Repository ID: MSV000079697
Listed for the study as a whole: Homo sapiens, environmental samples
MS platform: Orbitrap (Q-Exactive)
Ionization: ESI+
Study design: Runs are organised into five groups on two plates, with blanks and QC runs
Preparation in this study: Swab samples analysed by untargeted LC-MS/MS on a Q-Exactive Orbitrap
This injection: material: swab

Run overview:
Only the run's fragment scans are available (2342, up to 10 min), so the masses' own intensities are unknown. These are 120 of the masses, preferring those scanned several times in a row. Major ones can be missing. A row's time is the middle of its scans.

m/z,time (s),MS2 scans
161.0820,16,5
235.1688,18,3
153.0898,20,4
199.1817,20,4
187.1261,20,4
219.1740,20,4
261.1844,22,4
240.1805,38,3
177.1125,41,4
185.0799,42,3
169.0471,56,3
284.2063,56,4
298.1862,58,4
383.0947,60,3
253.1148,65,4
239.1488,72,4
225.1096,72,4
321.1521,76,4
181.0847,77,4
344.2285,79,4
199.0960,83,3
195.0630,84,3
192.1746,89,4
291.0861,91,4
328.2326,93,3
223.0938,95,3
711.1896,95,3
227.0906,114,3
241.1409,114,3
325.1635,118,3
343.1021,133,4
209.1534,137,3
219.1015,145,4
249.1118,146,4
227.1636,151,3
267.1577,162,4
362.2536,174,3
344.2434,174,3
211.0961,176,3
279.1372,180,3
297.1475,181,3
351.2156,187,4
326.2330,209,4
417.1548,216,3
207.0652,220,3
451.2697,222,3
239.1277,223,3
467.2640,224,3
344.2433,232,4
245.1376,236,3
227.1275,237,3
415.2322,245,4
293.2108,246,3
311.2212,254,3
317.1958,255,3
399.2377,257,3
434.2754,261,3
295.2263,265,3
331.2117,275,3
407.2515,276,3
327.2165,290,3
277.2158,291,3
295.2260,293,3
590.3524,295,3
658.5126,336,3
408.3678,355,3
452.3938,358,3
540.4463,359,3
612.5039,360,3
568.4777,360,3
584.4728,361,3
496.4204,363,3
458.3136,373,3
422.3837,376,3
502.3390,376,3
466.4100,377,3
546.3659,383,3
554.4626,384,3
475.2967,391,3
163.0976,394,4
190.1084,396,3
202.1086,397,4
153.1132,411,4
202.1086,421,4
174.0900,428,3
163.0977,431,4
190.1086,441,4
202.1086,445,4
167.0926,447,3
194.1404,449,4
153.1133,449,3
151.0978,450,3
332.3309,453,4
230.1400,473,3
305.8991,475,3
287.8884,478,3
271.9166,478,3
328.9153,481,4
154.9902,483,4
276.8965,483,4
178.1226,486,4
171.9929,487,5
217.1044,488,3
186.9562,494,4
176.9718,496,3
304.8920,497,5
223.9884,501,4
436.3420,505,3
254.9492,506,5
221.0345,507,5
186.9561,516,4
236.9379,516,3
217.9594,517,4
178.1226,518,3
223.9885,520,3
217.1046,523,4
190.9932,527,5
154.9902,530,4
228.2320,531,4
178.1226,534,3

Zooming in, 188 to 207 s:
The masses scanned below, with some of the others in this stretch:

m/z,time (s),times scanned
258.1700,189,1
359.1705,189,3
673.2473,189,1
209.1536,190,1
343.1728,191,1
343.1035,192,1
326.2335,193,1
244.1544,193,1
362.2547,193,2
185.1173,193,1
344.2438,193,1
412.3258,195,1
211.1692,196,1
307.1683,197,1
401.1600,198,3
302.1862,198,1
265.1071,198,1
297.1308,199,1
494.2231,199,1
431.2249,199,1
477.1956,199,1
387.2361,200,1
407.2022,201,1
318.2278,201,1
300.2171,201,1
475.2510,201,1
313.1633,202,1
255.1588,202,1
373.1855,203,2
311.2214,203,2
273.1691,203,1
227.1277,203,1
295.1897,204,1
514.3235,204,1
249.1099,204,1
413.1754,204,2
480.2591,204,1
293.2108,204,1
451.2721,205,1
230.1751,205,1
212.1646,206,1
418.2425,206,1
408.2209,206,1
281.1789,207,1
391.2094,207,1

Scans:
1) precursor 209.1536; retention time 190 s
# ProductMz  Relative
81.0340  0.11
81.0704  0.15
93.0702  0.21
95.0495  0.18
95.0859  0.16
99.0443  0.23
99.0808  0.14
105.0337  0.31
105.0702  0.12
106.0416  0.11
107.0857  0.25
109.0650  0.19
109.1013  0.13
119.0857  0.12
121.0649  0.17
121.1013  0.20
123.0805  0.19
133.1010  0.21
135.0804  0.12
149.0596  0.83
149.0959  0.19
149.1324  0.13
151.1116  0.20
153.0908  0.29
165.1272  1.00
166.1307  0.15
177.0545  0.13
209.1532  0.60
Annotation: C13H21O2+; most likely C13H20O2 as [M+H]+. No structure assigned. Confidence 0.86.
Annotated peaks:
  81.0340 C5H5O+
  81.0704 C6H9+
  93.0702 C7H9+
  95.0495 C6H7O+
  95.0859 C7H11+
  99.0443 C5H7O2+
  99.0808 C6H11O+
  105.0337 C7H5O+
  105.0702 C8H9+
  106.0416 C7H6O+•
  107.0857 C8H11+
  109.0650 C7H9O+
  109.1013 C8H13+
  119.0857 C9H11+
  121.0649 C8H9O+
  121.1013 C9H13+
  123.0805 C8H11O+
  135.0804 C9H11O+
  149.0959 C10H13O+
  149.1324 C11H17+
  151.1116 C10H15O+
  153.0908 C9H13O2+
  165.1272 C11H17O+
  209.1532 C13H21O2+ precursor

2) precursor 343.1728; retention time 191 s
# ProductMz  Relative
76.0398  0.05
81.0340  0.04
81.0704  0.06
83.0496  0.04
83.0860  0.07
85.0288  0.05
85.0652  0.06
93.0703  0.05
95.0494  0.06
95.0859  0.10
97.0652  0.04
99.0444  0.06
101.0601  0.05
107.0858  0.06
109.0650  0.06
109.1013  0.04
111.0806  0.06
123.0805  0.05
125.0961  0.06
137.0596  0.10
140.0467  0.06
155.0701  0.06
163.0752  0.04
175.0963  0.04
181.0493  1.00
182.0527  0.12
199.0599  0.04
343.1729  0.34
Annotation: Ion formula probably C15H28NaO7+. Another ion of the same compound would help confirm this. Confidence 0.57.
Annotated peaks:
  81.0340 C5H5O+
  81.0704 C6H9+
  83.0496 C5H7O+
  83.0860 C6H11+
  85.0288 C4H5O2+
  85.0652 C5H9O+
  93.0703 C7H9+
  95.0494 C6H7O+
  95.0859 C7H11+
  97.0652 C6H9O+
  99.0444 C5H7O2+
  101.0601 C5H9O2+
  107.0858 C8H11+
  109.0650 C7H9O+
  109.1013 C8H13+
  111.0806 C7H11O+
  123.0805 C8H11O+
  137.0596 C8H9O2+
  155.0701 C8H11O3+
  163.0752 C10H11O2+
  175.0963 C8H15O4+
  181.0493 C9H9O4+
  343.1729 C15H28NaO7+ precursor

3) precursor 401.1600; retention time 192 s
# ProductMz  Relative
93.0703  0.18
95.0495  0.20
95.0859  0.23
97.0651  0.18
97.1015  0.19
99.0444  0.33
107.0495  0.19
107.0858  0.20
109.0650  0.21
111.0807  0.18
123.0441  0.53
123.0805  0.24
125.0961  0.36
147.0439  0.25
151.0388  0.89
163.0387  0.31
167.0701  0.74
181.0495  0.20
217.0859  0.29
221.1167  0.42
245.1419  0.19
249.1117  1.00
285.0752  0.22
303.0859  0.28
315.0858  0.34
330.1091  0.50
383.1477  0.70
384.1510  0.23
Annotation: Level 4: C22H25O7+.
Annotated peaks:
  93.0703 C7H9+
  95.0495 C6H7O+
  95.0859 C7H11+
  97.0651 C6H9O+
  97.1015 C7H13+
  99.0444 C5H7O2+
  107.0495 C7H7O+
  107.0858 C8H11+
  109.0650 C7H9O+
  111.0807 C7H11O+
  123.0441 C7H7O2+
  123.0805 C8H11O+
  147.0439 C9H7O2+
  151.0388 C8H7O3+
  163.0387 C9H7O3+
  167.0701 C9H11O3+
  181.0495 C9H9O4+
  217.0859 C13H13O3+
  221.1167 C13H17O3+
  249.1117 C14H17O4+
  285.0752 C16H13O5+
  303.0859 C16H15O6+
  315.0858 C17H15O6+
  330.1091 C18H18O6+•

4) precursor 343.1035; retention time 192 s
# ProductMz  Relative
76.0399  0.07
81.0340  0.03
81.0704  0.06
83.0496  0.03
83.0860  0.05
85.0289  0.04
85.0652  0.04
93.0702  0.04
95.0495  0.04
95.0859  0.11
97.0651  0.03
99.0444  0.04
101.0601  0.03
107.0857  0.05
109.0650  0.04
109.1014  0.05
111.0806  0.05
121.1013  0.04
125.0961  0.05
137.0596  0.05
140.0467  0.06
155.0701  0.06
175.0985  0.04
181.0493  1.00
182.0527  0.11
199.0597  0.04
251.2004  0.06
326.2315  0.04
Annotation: The ion is C15H19O9+. Confidence 0.93.
Annotated peaks:
  81.0704 C6H9+
  83.0860 C6H11+
  85.0289 C4H5O2+
  85.0652 C5H9O+
  93.0702 C7H9+
  95.0495 C6H7O+
  95.0859 C7H11+
  99.0444 C5H7O2+
  107.0857 C8H11+
  109.1014 C8H13+
  111.0806 C7H11O+
  137.0596 C8H9O2+
  155.0701 C8H11O3+
  181.0493 C9H9O4+
  199.0597 C9H11O5+

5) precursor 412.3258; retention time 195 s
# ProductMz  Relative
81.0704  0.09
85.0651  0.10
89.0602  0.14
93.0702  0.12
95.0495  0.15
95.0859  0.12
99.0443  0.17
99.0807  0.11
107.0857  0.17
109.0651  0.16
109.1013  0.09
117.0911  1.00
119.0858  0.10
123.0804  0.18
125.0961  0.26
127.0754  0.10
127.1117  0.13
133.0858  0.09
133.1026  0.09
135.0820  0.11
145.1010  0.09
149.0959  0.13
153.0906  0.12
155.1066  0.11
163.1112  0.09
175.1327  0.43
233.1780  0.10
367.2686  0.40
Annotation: Ion formula probably C20H46NO7+. Confidence 0.56.
Possible structures for C20H42O7 [M+NH4]+ (probability):
  0.21 CCOCC(C)OCC(C)OCC(C)OCC(C)OCC(C)OCC(C)O
  0.09 CCOC(C)COC(C)COC(C)COC(C)COC(C)COC(C)CO
  0.70 something else
Annotated peaks:
  81.0704 C6H9+
  85.0651 C5H9O+
  89.0602 C4H9O2+
  93.0702 C7H9+
  95.0495 C6H7O+
  95.0859 C7H11+
  99.0443 C5H7O2+
  99.0807 C6H11O+
  107.0857 C8H11+
  109.0651 C7H9O+
  109.1013 C8H13+
  117.0911 C6H13O2+
  119.0858 C9H11+
  123.0804 C8H11O+
  127.0754 C7H11O2+
  127.1117 C8H15O+
  145.1010 C11H13+
  149.0959 C10H13O+
  153.0906 C9H13O2+
  155.1066 C9H15O2+
  163.1112 C11H15O+
  175.1327 C9H19O3+
  367.2686 C18H39O7+

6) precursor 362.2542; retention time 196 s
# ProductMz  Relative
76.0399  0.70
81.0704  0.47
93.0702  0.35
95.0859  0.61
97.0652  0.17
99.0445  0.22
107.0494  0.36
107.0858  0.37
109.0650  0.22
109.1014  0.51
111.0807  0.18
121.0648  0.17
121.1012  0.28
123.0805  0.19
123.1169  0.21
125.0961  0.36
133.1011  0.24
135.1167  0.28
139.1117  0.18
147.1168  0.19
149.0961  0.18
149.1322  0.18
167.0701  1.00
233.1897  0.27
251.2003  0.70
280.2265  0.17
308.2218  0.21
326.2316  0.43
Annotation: C18H36NO6+; most likely C18H35NO6 as [M+H]+. No structure assigned. Confidence 0.94. Class: Carboxylic acids and derivatives.
Possible structures for C18H35NO6 [M+H]+ (probability):
  0.16 O=C(O)CNC(=O)CCCCCCCC(O)C(O)CCCCCCO (in silico)
  0.84 something else
Annotated peaks:
  76.0399 C2H6NO2+
  81.0704 C6H9+
  93.0702 C7H9+
  95.0859 C7H11+
  97.0652 C6H9O+
  99.0445 C5H7O2+
  107.0494 C7H7O+
  107.0858 C8H11+
  109.0650 C7H9O+
  109.1014 C8H13+
  111.0807 C7H11O+
  121.0648 C8H9O+
  121.1012 C9H13+
  123.0805 C8H11O+
  123.1169 C9H15+
  135.1167 C10H15+
  139.1117 C9H15O+
  147.1168 C11H15+
  149.0961 C10H13O+
  149.1322 C11H17+
  167.0701 C9H11O3+
  233.1897 C16H25O+
  251.2003 C16H27O2+
  280.2265 C17H30NO2+
  308.2218 C18H30NO3+

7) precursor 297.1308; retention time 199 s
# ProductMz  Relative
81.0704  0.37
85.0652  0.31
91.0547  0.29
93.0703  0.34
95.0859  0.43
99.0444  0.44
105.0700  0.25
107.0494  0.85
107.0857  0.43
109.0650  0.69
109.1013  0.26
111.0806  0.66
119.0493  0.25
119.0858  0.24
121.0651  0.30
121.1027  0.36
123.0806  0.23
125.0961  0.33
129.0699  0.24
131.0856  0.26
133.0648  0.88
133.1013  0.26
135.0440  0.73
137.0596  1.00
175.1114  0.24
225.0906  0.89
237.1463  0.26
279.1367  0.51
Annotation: Low-mass fragments fit 131.0856 C10H11+, 129.0699 C10H9+, 123.0806 C8H11O+, 121.0651 C8H9O+, 119.0858 C9H11+, 111.0806 C7H11O+, 109.1013 C8H13+, 109.0650 C7H9O+, 107.0857 C8H11+, 107.0494 C7H7O+, 105.0700 C8H9+, 99.0444 C5H7O2+, 95.0859 C7H11+, 93.0703 C7H9+, 91.0547 C7H7+, 85.0652 C5H9O+, 81.0704 C6H9+. Often a marker: 91.0547 (benzyl or tropylium); isomers are possible.

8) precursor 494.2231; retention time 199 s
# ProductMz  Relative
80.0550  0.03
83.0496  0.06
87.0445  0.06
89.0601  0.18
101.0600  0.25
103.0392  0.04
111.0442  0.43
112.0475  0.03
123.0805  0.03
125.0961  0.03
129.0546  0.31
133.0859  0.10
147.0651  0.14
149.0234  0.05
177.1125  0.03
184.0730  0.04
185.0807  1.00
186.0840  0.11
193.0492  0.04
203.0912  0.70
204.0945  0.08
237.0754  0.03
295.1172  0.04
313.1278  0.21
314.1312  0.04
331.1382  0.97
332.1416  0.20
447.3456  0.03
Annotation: [M+NH4]+ of C21H32O12; best candidate, uncertain: O=C(O)CCCCC(=O)OCC(COC(=O)CCCCC(=O)O)OC(=O)CCCCC(=O)O. Confidence 0.69.
Possible structures for C21H32O12 [M+NH4]+ (probability):
  0.69 O=C(O)CCCCC(=O)OCC(COC(=O)CCCCC(=O)O)OC(=O)CCCCC(=O)O
  0.31 something else
Annotated peaks:
  83.0496 C5H7O+
  87.0445 C4H7O2+
  89.0601 C4H9O2+
  101.0600 C5H9O2+
  103.0392 C4H7O3+
  111.0442 C6H7O2+
  129.0546 C6H9O3+
  147.0651 C6H11O4+
  149.0234 C8H5O3+
  185.0807 C9H13O4+
  203.0912 C9H15O5+
  313.1278 C15H21O7+
  331.1382 C15H23O8+

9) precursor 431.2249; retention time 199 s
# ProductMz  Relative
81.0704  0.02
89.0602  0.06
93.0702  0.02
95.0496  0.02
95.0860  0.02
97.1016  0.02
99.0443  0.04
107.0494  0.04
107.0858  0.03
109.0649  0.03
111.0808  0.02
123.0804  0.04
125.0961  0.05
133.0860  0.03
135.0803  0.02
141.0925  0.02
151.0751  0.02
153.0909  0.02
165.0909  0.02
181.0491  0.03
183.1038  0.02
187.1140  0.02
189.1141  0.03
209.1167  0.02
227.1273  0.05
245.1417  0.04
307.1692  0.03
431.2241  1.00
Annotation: Ion formula probably C19H36NaO9+. Another ion of the same compound would help confirm this. Confidence 0.66.
Annotated peaks:
  81.0704 C6H9+
  89.0602 C4H9O2+
  93.0702 C7H9+
  95.0496 C6H7O+
  95.0860 C7H11+
  97.1016 C7H13+
  99.0443 C5H7O2+
  107.0494 C7H7O+
  107.0858 C8H11+
  109.0649 C7H9O+
  111.0808 C7H11O+
  123.0804 C8H11O+
  135.0803 C9H11O+
  151.0751 C9H11O2+
  153.0909 C9H13O2+
  165.0909 C10H13O2+
  181.0491 C9H9O4+
  209.1167 C12H17O3+
  227.1273 C12H19O4+
  431.2241 C19H36NaO9+ precursor

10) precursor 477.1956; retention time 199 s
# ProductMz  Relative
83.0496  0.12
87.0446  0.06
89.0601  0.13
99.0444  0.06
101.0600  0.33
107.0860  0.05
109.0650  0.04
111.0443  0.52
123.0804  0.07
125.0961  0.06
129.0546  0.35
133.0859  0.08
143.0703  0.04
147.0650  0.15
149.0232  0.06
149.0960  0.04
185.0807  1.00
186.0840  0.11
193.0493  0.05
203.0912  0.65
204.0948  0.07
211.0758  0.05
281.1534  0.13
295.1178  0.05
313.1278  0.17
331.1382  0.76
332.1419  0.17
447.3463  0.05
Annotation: Comes out with scan 8, and the two masses fit one molecule, C21H32O12, as [M+NH4]+ there and [M+H]+ here. [M+H]+ of C21H32O12; best candidate, uncertain: O=C(O)CCCCC(=O)OCC(COC(=O)CCCCC(=O)O)OC(=O)CCCCC(=O)O. Confidence 0.69.
Possible structures for C21H32O12 [M+H]+ (probability):
  0.69 O=C(O)CCCCC(=O)OCC(COC(=O)CCCCC(=O)O)OC(=O)CCCCC(=O)O
  0.31 something else
Annotated peaks:
  83.0496 C5H7O+
  87.0446 C4H7O2+
  89.0601 C4H9O2+
  99.0444 C5H7O2+
  101.0600 C5H9O2+
  107.0860 C8H11+
  109.0650 C7H9O+
  111.0443 C6H7O2+
  123.0804 C8H11O+
  129.0546 C6H9O3+
  143.0703 C7H11O3+
  147.0650 C6H11O4+
  149.0232 C8H5O3+
  185.0807 C9H13O4+
  193.0493 C10H9O4+
  203.0912 C9H15O5+
  211.0758 C14H11O2+
  281.1534 C19H21O2+
  295.1178 C15H19O6+
  313.1278 C15H21O7+
  331.1382 C15H23O8+

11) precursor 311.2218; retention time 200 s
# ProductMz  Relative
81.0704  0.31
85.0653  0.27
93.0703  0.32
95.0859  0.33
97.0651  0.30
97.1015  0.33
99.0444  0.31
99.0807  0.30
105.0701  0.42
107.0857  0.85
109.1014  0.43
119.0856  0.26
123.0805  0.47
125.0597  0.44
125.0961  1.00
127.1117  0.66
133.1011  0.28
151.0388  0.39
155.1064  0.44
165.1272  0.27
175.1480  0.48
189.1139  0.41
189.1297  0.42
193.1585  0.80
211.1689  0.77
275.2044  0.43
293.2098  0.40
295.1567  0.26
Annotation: The ion is C18H31O4+. Confidence 1.00.
Annotated peaks:
  81.0704 C6H9+
  85.0653 C5H9O+
  93.0703 C7H9+
  95.0859 C7H11+
  97.0651 C6H9O+
  97.1015 C7H13+
  99.0444 C5H7O2+
  99.0807 C6H11O+
  105.0701 C8H9+
  107.0857 C8H11+
  109.1014 C8H13+
  119.0856 C9H11+
  123.0805 C8H11O+
  125.0597 C7H9O2+
  127.1117 C8H15O+
  151.0388 C8H7O3+
  155.1064 C9H15O2+
  165.1272 C11H17O+
  175.1480 C13H19+
  193.1585 C13H21O+
  211.1689 C13H23O2+

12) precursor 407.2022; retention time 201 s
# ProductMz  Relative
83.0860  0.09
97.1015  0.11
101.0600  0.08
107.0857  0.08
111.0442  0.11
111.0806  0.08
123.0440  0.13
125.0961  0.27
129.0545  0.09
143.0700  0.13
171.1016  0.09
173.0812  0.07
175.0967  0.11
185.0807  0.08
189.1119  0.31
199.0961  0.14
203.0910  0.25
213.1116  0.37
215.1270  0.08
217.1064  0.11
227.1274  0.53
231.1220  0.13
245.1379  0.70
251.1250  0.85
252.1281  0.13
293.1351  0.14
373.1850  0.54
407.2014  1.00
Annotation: Low-mass fragments fit 173.0812 C8H13O4+, 123.0440 C7H7O2+, 111.0806 C7H11O+, 111.0442 C6H7O2+, 107.0857 C8H11+, 101.0600 C5H9O2+, 97.1015 C7H13+, 83.0860 C6H11+.

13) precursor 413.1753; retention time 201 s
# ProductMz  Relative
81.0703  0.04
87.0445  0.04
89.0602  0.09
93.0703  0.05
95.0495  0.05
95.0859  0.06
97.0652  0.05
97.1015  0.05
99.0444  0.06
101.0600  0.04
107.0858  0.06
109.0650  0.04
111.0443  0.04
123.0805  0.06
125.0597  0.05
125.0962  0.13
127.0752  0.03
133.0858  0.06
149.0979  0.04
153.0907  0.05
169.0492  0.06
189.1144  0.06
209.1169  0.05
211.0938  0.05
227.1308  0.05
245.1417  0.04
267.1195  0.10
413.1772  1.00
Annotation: Tentative formulas, best first: C15H29N2O11+ 0.22. Mass differences fit C6H10O4 to 267.1195. Low-mass fragments fit 125.0597 C7H9O2+, 123.0805 C8H11O+, 111.0443 C6H7O2+, 109.0650 C7H9O+, 107.0858 C8H11+, 101.0600 C5H9O2+, 99.0444 C5H7O2+, 97.1015 C7H13+, 97.0652 C6H9O+, 95.0859 C7H11+, 95.0495 C6H7O+, 93.0703 C7H9+, 89.0602 C4H9O2+, 87.0445 C4H7O2+, 81.0703 C6H9+. Often a marker: 89.0602 (polyethylene glycol unit); isomers are possible.

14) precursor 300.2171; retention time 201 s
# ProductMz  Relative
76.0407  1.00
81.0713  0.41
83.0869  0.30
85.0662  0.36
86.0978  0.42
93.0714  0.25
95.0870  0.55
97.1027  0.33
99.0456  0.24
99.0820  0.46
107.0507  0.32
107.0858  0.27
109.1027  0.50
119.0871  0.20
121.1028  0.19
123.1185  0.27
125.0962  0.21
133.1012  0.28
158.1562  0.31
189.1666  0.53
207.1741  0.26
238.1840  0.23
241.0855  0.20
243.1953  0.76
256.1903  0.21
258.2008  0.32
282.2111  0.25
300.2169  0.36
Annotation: The ion is C16H30NO4+. Another ion of the same compound would help confirm this.

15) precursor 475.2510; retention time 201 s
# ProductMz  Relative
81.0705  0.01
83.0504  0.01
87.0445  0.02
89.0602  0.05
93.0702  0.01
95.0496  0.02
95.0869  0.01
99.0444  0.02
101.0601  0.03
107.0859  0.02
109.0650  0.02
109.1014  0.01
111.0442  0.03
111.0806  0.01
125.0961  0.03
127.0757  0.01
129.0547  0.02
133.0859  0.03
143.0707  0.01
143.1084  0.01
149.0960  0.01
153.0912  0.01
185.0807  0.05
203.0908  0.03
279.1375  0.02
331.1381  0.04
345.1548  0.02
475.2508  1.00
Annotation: Low-mass fragments fit 143.0707 C7H11O3+, 129.0547 C6H9O3+, 127.0757 C7H11O2+, 111.0806 C7H11O+, 111.0442 C6H7O2+, 109.1014 C8H13+, 109.0650 C7H9O+, 107.0859 C8H11+, 101.0601 C5H9O2+, 99.0444 C5H7O2+, 95.0496 C6H7O+, 93.0702 C7H9+, 89.0602 C4H9O2+, 87.0445 C4H7O2+, 81.0705 C6H9+. Often a marker: 89.0602 (polyethylene glycol unit); isomers are possible.

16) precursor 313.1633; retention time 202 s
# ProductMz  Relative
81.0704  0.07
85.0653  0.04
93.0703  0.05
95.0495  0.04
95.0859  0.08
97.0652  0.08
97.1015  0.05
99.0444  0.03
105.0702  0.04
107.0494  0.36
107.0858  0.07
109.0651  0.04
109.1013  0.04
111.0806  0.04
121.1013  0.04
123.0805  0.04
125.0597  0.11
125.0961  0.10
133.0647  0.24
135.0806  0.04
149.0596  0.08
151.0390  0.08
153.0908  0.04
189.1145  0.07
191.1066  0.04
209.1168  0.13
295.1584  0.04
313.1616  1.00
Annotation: Tentative formulas, best first: C16H25O6+ 0.32. Low-mass fragments fit 135.0806 C9H11O+, 125.0597 C7H9O2+, 123.0805 C8H11O+, 121.1013 C9H13+, 111.0806 C7H11O+, 109.1013 C8H13+, 109.0651 C7H9O+, 107.0858 C8H11+, 107.0494 C7H7O+, 105.0702 C8H9+, 99.0444 C5H7O2+, 97.1015 C7H13+, 97.0652 C6H9O+, 95.0859 C7H11+, 95.0495 C6H7O+, 93.0703 C7H9+, 85.0653 C5H9O+, 81.0704 C6H9+.

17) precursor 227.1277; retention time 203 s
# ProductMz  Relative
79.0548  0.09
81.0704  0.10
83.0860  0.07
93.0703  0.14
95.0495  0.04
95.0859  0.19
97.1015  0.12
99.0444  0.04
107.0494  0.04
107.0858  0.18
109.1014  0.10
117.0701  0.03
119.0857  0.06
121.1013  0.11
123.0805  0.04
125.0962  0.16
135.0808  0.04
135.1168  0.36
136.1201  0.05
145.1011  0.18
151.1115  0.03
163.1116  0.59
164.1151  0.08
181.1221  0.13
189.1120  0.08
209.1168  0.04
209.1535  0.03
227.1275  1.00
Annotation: The ion is C12H19O4+. Confidence 1.00.
Annotated peaks:
  79.0548 C6H7+
  81.0704 C6H9+
  83.0860 C6H11+
  93.0703 C7H9+
  95.0495 C6H7O+
  95.0859 C7H11+
  97.1015 C7H13+
  99.0444 C5H7O2+
  107.0494 C7H7O+
  107.0858 C8H11+
  109.1014 C8H13+
  117.0701 C9H9+
  119.0857 C9H11+
  121.1013 C9H13+
  123.0805 C8H11O+
  135.0808 C9H11O+
  135.1168 C10H15+
  145.1011 C11H13+
  151.1115 C10H15O+
  163.1116 C11H15O+
  181.1221 C11H17O2+
  189.1120 C9H17O4+
  209.1168 C12H17O3+
  227.1275 C12H19O4+ precursor

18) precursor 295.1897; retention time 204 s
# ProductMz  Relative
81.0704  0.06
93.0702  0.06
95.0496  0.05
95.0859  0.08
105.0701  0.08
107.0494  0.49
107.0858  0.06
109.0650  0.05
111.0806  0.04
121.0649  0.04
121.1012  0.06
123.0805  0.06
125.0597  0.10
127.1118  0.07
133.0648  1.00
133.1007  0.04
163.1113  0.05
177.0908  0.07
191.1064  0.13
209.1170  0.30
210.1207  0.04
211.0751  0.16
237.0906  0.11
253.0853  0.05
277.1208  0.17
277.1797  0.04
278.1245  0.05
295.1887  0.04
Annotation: C17H27O4+; most likely C17H26O4 as [M+H]+. No structure assigned. Confidence 0.84.
Annotated peaks:
  81.0704 C6H9+
  93.0702 C7H9+
  95.0496 C6H7O+
  95.0859 C7H11+
  105.0701 C8H9+
  107.0494 C7H7O+
  107.0858 C8H11+
  109.0650 C7H9O+
  111.0806 C7H11O+
  121.0649 C8H9O+
  121.1012 C9H13+
  123.0805 C8H11O+
  125.0597 C7H9O2+
  127.1118 C8H15O+
  133.0648 C9H9O+
  163.1113 C11H15O+
  177.0908 C11H13O2+
  191.1064 C12H15O2+
  209.1170 C12H17O3+
  277.1797 C17H25O3+
  295.1887 C17H27O4+ precursor

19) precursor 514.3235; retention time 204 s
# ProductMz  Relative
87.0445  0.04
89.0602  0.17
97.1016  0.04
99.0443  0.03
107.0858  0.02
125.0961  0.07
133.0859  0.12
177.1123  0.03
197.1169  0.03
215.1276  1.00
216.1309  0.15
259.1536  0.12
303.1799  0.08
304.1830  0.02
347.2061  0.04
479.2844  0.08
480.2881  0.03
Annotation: C23H48NO11+; most likely C23H44O11 as [M+NH4]+. No structure assigned. Confidence 0.80.
Annotated peaks:
  89.0602 C4H9O2+
  97.1016 C7H13+
  215.1276 C11H19O4+
  259.1536 C13H23O5+
  479.2844 C23H43O10+

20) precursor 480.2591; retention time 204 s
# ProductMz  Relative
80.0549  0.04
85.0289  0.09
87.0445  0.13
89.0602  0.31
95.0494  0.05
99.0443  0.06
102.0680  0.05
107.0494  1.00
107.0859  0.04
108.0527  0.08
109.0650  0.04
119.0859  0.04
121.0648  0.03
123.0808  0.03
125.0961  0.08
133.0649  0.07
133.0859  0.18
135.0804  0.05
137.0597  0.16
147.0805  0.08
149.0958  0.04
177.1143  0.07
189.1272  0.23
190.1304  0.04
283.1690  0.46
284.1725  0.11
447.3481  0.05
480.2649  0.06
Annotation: [M+NH4]+ of C25H34O8; probably OCC1OC(OC(CCCCc2ccc(O)cc2)CCc2ccc(O)cc2)C(O)C(O)C1O or a near isomer. Confidence 0.75. Class: Diarylheptanoids.
Annotated peaks:
  85.0289 C4H5O2+
  87.0445 C4H7O2+
  89.0602 C4H9O2+
  95.0494 C6H7O+
  99.0443 C5H7O2+
  107.0494 C7H7O+
  107.0859 C8H11+
  109.0650 C7H9O+
  133.0649 C9H9O+
  135.0804 C9H11O+
  137.0597 C8H9O2+
  147.0805 C10H11O+
  149.0958 C10H13O+
  189.1272 C13H17O+
  283.1690 C19H23O2+
  480.2649 C25H38NO8+ precursor

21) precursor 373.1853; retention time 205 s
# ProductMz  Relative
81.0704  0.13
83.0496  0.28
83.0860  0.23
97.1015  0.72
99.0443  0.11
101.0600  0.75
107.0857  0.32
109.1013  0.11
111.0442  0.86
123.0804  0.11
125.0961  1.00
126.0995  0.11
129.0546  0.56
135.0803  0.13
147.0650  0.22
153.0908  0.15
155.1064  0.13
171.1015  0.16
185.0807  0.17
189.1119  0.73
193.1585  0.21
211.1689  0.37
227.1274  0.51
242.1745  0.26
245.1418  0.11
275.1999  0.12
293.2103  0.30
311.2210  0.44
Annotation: Tentative formulas, best first: C18H29O8+ 0.82. If right, neutral C18H28O8, [M+H]+. Under C18H29O8+: fragment formulas: 227.1274 C12H19O4+, 211.1689 C13H23O2+, 193.1585 C13H21O+, 189.1119 C9H17O4+, 185.0807 C9H13O4+, 171.1015 C9H15O3+, 155.1064 C9H15O2+, 153.0908 C9H13O2+, 147.0650 C6H11O4+, 135.0803 C9H11O+, 129.0546 C6H9O3+, 123.0804 C8H11O+, 111.0442 C6H7O2+, 109.1013 C8H13+, 107.0857 C8H11+, 101.0600 C5H9O2+, 99.0443 C5H7O2+, 97.1015 C7H13+, 83.0860 C6H11+, 83.0496 C5H7O+, 81.0704 C6H9+. Mass differences fit C6H10O4 to 227.1274.

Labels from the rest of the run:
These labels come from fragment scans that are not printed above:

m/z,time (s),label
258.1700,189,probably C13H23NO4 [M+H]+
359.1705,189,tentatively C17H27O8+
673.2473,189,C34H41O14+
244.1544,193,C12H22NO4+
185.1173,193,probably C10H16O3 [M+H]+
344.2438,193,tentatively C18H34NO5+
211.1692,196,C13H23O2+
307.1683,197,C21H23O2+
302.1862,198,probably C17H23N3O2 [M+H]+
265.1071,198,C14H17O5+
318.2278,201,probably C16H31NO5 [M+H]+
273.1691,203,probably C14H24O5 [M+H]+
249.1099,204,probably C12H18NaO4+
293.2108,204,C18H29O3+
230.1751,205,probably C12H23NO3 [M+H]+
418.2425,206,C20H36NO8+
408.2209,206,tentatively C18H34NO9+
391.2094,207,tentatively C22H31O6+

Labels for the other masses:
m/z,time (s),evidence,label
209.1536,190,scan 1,probably C13H20O2 [M+H]+
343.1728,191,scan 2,tentatively C15H28NaO7+
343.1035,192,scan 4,C15H19O9+
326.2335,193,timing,probably [M+H-2H2O]+ of the molecule that gives 362.2547 (C18H35NO6)
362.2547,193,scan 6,probably C18H35NO6 [M+H]+
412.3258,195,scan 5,tentatively C20H46NO7+
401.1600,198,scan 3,C22H25O7+
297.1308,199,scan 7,no label
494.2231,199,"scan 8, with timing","probably [M+NH4]+ of the molecule that gives 477.1956 (C21H32O12), usually a lab contaminant"
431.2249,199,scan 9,tentatively C19H36NaO9+
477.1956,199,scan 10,"tentatively O=C(O)CCCCC(=O)OCC(COC(=O)CCCCC(=O)O)OC(=O)CCCCC(=O)O, C21H32O12 [M+H]+, usually a lab contaminant"
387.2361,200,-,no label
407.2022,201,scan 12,no label
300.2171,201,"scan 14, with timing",probably [M+H-H2O]+ of the molecule that gives 318.2278 (C16H31NO5)
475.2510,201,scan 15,no label
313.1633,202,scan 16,no label
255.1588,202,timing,probably [M+H-H2O]+ of the molecule that gives 273.1691 (C14H24O5)
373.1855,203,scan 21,no label
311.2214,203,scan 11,C18H31O4+
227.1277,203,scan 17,C12H19O4+
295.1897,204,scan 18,probably C17H26O4 [M+H]+
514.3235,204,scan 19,"probably C23H44O11 [M+NH4]+, in a PEG-type series, so probably a contaminant"
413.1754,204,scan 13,no label
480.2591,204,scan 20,"likely OCC1OC(OC(CCCCc2ccc(O)cc2)CCc2ccc(O)cc2)C(O)C(O)C1O or an isomer, C25H34O8 [M+NH4]+"
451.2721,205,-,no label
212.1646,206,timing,probably [M+H-H2O]+ of the molecule that gives 230.1751 (C12H23NO3)
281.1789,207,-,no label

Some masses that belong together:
- At 193 s, 2 masses probably come from one molecule, C18H35NO6: 362.2547 [M+H]+ and 326.2335 [M+H-2H2O]+.
- At 199 s, 2 masses probably come from one molecule, tentatively O=C(O)CCCCC(=O)OCC(COC(=O)CCCCC(=O)O)OC(=O)CCCCC(=O)O (C21H32O12), usually a lab contaminant: 477.1956 [M+H]+ and 494.2231 [M+NH4]+.
- At 201 s, 2 masses probably come from one molecule, C16H31NO5: 318.2278 [M+H]+ and 300.2171 [M+H-H2O]+.
- At 203 s, 2 masses probably come from one molecule, C14H24O5: 273.1691 [M+H]+ and 255.1588 [M+H-H2O]+.
- At 205 s, 2 masses probably come from one molecule, C12H23NO3: 230.1751 [M+H]+ and 212.1646 [M+H-H2O]+.